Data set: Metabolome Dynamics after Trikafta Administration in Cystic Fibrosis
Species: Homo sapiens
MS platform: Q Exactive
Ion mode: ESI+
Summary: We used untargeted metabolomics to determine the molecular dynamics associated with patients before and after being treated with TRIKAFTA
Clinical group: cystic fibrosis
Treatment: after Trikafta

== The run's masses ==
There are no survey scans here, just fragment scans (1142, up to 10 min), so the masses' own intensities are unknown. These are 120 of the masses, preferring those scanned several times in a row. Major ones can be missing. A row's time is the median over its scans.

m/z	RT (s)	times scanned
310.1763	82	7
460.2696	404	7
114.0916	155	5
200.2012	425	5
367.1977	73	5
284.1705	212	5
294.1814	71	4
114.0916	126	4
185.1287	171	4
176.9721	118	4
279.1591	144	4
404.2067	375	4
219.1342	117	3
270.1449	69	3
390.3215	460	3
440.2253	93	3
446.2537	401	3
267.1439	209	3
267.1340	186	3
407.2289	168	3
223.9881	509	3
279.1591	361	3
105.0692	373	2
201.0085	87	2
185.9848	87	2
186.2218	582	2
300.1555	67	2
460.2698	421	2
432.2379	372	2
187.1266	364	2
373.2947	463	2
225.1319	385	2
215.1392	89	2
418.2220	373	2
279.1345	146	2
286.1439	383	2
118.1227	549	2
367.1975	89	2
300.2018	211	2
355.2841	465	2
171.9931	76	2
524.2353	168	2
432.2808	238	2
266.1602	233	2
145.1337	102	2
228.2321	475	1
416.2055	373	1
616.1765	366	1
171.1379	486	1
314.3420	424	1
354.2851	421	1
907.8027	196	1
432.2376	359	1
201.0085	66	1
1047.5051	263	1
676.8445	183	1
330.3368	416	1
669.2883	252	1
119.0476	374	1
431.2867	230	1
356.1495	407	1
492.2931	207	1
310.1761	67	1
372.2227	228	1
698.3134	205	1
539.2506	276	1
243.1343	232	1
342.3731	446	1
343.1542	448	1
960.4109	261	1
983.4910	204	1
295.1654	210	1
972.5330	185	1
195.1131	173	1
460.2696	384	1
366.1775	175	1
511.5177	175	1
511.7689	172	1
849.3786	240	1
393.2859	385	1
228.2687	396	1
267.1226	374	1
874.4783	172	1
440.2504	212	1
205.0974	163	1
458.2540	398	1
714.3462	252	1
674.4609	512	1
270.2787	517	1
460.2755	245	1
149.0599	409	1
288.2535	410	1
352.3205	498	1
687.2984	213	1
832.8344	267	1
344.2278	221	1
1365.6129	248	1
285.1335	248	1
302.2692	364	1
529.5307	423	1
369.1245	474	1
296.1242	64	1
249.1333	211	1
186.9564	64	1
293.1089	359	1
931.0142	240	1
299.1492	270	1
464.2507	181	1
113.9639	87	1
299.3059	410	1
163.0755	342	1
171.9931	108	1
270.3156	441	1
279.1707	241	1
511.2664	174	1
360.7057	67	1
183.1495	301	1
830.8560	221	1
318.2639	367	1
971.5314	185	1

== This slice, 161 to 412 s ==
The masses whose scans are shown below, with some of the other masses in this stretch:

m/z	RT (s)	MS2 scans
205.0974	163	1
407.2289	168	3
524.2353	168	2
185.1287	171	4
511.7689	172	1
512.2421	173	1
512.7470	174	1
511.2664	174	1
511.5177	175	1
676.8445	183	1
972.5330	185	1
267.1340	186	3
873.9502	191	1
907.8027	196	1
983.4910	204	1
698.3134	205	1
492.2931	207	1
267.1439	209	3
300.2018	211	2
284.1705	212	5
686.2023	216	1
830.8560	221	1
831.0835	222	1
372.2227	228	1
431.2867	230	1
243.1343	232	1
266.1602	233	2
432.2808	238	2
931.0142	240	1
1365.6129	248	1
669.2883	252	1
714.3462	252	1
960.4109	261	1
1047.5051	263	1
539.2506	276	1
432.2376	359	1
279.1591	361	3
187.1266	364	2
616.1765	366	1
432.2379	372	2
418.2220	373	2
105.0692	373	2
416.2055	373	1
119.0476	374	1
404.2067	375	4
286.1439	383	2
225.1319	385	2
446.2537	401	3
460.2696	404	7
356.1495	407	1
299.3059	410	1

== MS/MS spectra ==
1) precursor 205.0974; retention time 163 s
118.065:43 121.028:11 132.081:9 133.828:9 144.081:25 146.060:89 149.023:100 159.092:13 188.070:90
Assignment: [M+H]+ of C11H12N2O2, probably Tryptophan, NC(Cc1c[nH]c2ccccc12)C(=O)O. Confidence 0.82.
Peaks:
188.070 C11H10NO2+ (loss of NH3)
159.092 C10H11N2+ tryptophan immonium
146.060 C9H8NO+ (loss of C2H5NO)
144.081 C10H10N+ (loss of CH3NO2)
132.081 C9H10N+ (loss of C2H3NO2)
121.028 C7H5O2+ (loss of C4H8N2)
118.065 C8H8N+ (loss of C3H5NO2)
Possible structures for C11H12N2O2 [M+H]+ (probability):
Tryptophan, NC(Cc1c[nH]c2ccccc12)C(=O)O: 0.82
something else: 0.18

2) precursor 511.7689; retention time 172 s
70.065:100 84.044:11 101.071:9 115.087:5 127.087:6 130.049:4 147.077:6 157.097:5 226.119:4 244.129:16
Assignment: Fragments with one fitting formula: 147.077 C5H11N2O3+, 127.087 C6H11N2O+, 101.071 C4H9N2O+, 84.044 C4H6NO+, 70.065 C4H8N+. Commonly read as 70.065 (proline immonium), though other structures fit.

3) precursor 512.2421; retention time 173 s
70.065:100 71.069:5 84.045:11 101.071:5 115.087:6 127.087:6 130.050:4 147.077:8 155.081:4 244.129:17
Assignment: Fragments with one fitting formula: 147.077 C5H11N2O3+, 127.087 C6H11N2O+, 115.087 C5H11N2O+, 101.071 C4H9N2O+, 84.045 C4H6NO+, 70.065 C4H8N+. Commonly read as 70.065 (proline immonium), though other structures fit.

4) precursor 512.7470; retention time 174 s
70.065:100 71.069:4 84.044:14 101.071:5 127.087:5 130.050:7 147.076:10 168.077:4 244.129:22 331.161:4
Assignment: Fragments with one fitting formula: 147.076 C5H11N2O3+, 130.050 C5H8NO3+, 127.087 C6H11N2O+, 84.044 C4H6NO+, 70.065 C4H8N+. Commonly read as 70.065 (proline immonium), though other structures fit.

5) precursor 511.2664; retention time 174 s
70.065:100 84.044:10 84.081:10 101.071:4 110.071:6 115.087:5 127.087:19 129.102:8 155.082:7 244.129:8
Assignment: Ranked ion formulas (unconfirmed): C26H35N6O5+, score 0.13. Fragments with one fitting formula: 155.082 C7H11N2O2+, 129.102 C6H13N2O+, 127.087 C6H11N2O+, 110.071 C5H8N3+, 84.081 C5H10N+, 84.044 C4H6NO+, 70.065 C4H8N+. Commonly read as 70.065 (proline immonium), though other structures fit.

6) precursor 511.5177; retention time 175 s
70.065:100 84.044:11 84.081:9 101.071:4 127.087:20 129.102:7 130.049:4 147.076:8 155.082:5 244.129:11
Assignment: Fragments with one fitting formula: 155.082 C7H11N2O2+, 147.076 C5H11N2O3+, 129.102 C6H13N2O+, 127.087 C6H11N2O+, 84.081 C5H10N+, 84.044 C4H6NO+, 70.065 C4H8N+. Commonly read as 70.065 (proline immonium), though other structures fit.

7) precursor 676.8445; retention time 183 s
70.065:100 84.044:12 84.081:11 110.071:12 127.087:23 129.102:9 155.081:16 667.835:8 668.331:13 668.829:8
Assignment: Fragments with one fitting formula: 155.081 C7H11N2O2+, 129.102 C6H13N2O+, 127.087 C6H11N2O+, 110.071 C5H8N3+, 84.081 C5H10N+, 84.044 C4H6NO+, 70.065 C4H8N+. Commonly read as 70.065 (proline immonium), though other structures fit.

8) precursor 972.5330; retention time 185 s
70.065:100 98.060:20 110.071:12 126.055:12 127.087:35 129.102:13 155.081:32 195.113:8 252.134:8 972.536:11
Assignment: Fragments with one fitting formula: 155.081 C7H11N2O2+, 129.102 C6H13N2O+, 127.087 C6H11N2O+, 126.055 C6H8NO2+, 110.071 C5H8N3+, 98.060 C5H8NO+, 70.065 C4H8N+. Commonly read as 70.065 (proline immonium), though other structures fit.

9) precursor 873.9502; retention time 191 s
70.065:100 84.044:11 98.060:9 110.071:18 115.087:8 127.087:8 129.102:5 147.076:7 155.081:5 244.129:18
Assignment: Fragments with one fitting formula: 147.076 C5H11N2O3+, 127.087 C6H11N2O+, 115.087 C5H11N2O+, 110.071 C5H8N3+, 98.060 C5H8NO+, 84.044 C4H6NO+, 70.065 C4H8N+. Commonly read as 110.071 (histidine immonium), 70.065 (proline immonium), though other structures fit.

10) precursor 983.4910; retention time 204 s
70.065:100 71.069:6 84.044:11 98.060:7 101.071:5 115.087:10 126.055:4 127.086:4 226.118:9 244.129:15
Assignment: Tentative composition C40H75N10O14S2+. This ion alone may not settle the call. Confidence 0.51.
Peaks:
127.086 C6H11N2O+
126.055 C6H8NO2+
115.087 C5H11N2O+
101.071 C4H9N2O+
98.060 C5H8NO+
84.044 C4H6NO+
70.065 C4H8N+

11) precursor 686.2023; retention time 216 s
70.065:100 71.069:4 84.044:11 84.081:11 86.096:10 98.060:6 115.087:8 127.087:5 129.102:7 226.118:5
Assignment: Fragments with one fitting formula: 129.102 C6H13N2O+, 115.087 C5H11N2O+, 98.060 C5H8NO+, 86.096 C5H12N+, 84.081 C5H10N+, 84.044 C4H6NO+, 70.065 C4H8N+. Commonly read as 70.065 (proline immonium), though other structures fit.

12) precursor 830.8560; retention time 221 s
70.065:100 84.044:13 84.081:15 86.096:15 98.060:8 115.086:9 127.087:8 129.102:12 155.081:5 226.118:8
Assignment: Fragments with one fitting formula: 155.081 C7H11N2O2+, 129.102 C6H13N2O+, 127.087 C6H11N2O+, 115.086 C5H11N2O+, 98.060 C5H8NO+, 86.096 C5H12N+, 84.081 C5H10N+, 84.044 C4H6NO+, 70.065 C4H8N+. Commonly read as 86.096 (leucine or isoleucine immonium), 70.065 (proline immonium), though other structures fit.

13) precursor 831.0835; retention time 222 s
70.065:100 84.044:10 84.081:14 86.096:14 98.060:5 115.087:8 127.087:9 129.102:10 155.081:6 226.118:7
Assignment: Fragments with one fitting formula: 155.081 C7H11N2O2+, 129.102 C6H13N2O+, 127.087 C6H11N2O+, 115.087 C5H11N2O+, 98.060 C5H8NO+, 86.096 C5H12N+, 84.081 C5H10N+, 84.044 C4H6NO+, 70.065 C4H8N+. Commonly read as 70.065 (proline immonium), though other structures fit.

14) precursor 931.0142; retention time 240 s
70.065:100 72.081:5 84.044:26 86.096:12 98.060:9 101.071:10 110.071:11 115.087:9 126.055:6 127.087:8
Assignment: Fragments with one fitting formula: 127.087 C6H11N2O+, 126.055 C6H8NO2+, 115.087 C5H11N2O+, 110.071 C5H8N3+, 101.071 C4H9N2O+, 98.060 C5H8NO+, 86.096 C5H12N+, 84.044 C4H6NO+, 72.081 C4H10N+, 70.065 C4H8N+. Commonly read as 84.044 (glutamate or glutamine fragment), 70.065 (proline immonium), though other structures fit.

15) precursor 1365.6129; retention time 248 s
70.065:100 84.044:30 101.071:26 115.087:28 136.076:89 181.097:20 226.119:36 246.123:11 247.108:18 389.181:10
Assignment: Likely formula C30H46N6O10S ([2M+H]+, ion C60H93N12O20S2+). This ion alone may not settle the call. Confidence 0.81.
Peaks:
246.123 C13H16N3O2+
136.076 C8H10NO+
115.087 C5H11N2O+
101.071 C4H9N2O+
84.044 C4H6NO+
70.065 C4H8N+

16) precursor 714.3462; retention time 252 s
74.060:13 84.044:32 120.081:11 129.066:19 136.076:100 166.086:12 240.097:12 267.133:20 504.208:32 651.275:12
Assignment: Tentative composition C34H48N7O10+. Confidence 0.80.
Peaks:
651.275 C32H39N6O9+
504.208 C23H30N5O8+
267.133 C13H19N2O4+
240.097 C10H14N3O4+
166.086 C9H12NO2+
136.076 C8H10NO+
129.066 C5H9N2O2+
120.081 C8H10N+
84.044 C4H6NO+
74.060 C3H8NO+

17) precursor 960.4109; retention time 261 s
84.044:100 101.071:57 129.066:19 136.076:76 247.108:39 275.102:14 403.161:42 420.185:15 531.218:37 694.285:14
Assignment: Fragments with one fitting formula: 136.076 C8H10NO+, 129.066 C5H9N2O2+, 101.071 C4H9N2O+, 84.044 C4H6NO+. Commonly read as 136.076 (tyrosine immonium), 84.044 (glutamate or glutamine fragment), though other structures fit.

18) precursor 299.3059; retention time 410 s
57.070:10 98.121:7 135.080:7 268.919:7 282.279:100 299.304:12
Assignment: Likely formula C18H38N2O ([M+H]+, ion C18H39N2O+). Confidence 0.75.
Peaks:
299.304 C18H39N2O+ (precursor)
282.279 C18H36NO+ (loss of NH3)
57.070 C4H9+
Possible structures for C18H38N2O [M+H]+ (probability):
N-(2-aminoethyl)hexadecanamide, CCCCCCCCCCCCCCCC(=O)NCCN: 0.25
something else: 0.75

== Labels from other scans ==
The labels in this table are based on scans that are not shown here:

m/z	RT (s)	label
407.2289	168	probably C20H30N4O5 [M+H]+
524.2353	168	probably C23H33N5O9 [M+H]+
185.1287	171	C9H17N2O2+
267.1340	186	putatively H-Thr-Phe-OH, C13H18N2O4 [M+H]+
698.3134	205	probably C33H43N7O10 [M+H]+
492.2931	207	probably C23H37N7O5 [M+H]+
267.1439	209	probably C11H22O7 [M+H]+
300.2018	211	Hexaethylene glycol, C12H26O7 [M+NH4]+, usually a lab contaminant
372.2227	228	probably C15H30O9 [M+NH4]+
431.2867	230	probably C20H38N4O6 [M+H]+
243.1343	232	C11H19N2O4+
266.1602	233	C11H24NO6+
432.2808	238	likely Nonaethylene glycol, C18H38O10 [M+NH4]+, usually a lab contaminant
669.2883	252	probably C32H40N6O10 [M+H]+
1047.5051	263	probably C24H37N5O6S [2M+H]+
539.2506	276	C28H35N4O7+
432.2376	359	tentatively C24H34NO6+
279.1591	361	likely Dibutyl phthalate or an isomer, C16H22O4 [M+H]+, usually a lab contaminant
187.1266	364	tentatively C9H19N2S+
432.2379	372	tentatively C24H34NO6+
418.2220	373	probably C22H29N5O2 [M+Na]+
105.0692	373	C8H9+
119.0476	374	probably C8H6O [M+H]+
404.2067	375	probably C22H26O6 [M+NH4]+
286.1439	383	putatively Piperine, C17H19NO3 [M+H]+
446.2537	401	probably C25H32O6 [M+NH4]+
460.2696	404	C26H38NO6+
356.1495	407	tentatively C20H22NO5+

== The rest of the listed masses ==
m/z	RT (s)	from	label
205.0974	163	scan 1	likely Tryptophan, C11H12N2O2 [M+H]+
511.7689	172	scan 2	not assigned
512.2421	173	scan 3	not assigned
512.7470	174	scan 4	not assigned
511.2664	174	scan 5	not assigned
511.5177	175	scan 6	not assigned
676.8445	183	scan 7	not assigned
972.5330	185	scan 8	not assigned
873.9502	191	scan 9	not assigned
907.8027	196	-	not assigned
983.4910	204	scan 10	tentatively C40H75N10O14S2+
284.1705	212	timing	probably [M+NH4]+ of the molecule that gives 267.1439 (C11H22O7)
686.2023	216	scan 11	not assigned
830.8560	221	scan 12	not assigned
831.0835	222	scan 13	not assigned
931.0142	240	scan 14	not assigned
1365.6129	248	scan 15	probably C30H46N6O10S [2M+H]+
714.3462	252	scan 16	tentatively C34H48N7O10+
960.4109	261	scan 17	not assigned
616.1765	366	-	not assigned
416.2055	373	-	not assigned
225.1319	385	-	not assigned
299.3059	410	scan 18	probably C18H38N2O [M+H]+

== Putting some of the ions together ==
- At 209 s, 2 masses probably come from one molecule, C11H22O7: 267.1439 [M+H]+ and 284.1705 [M+NH4]+.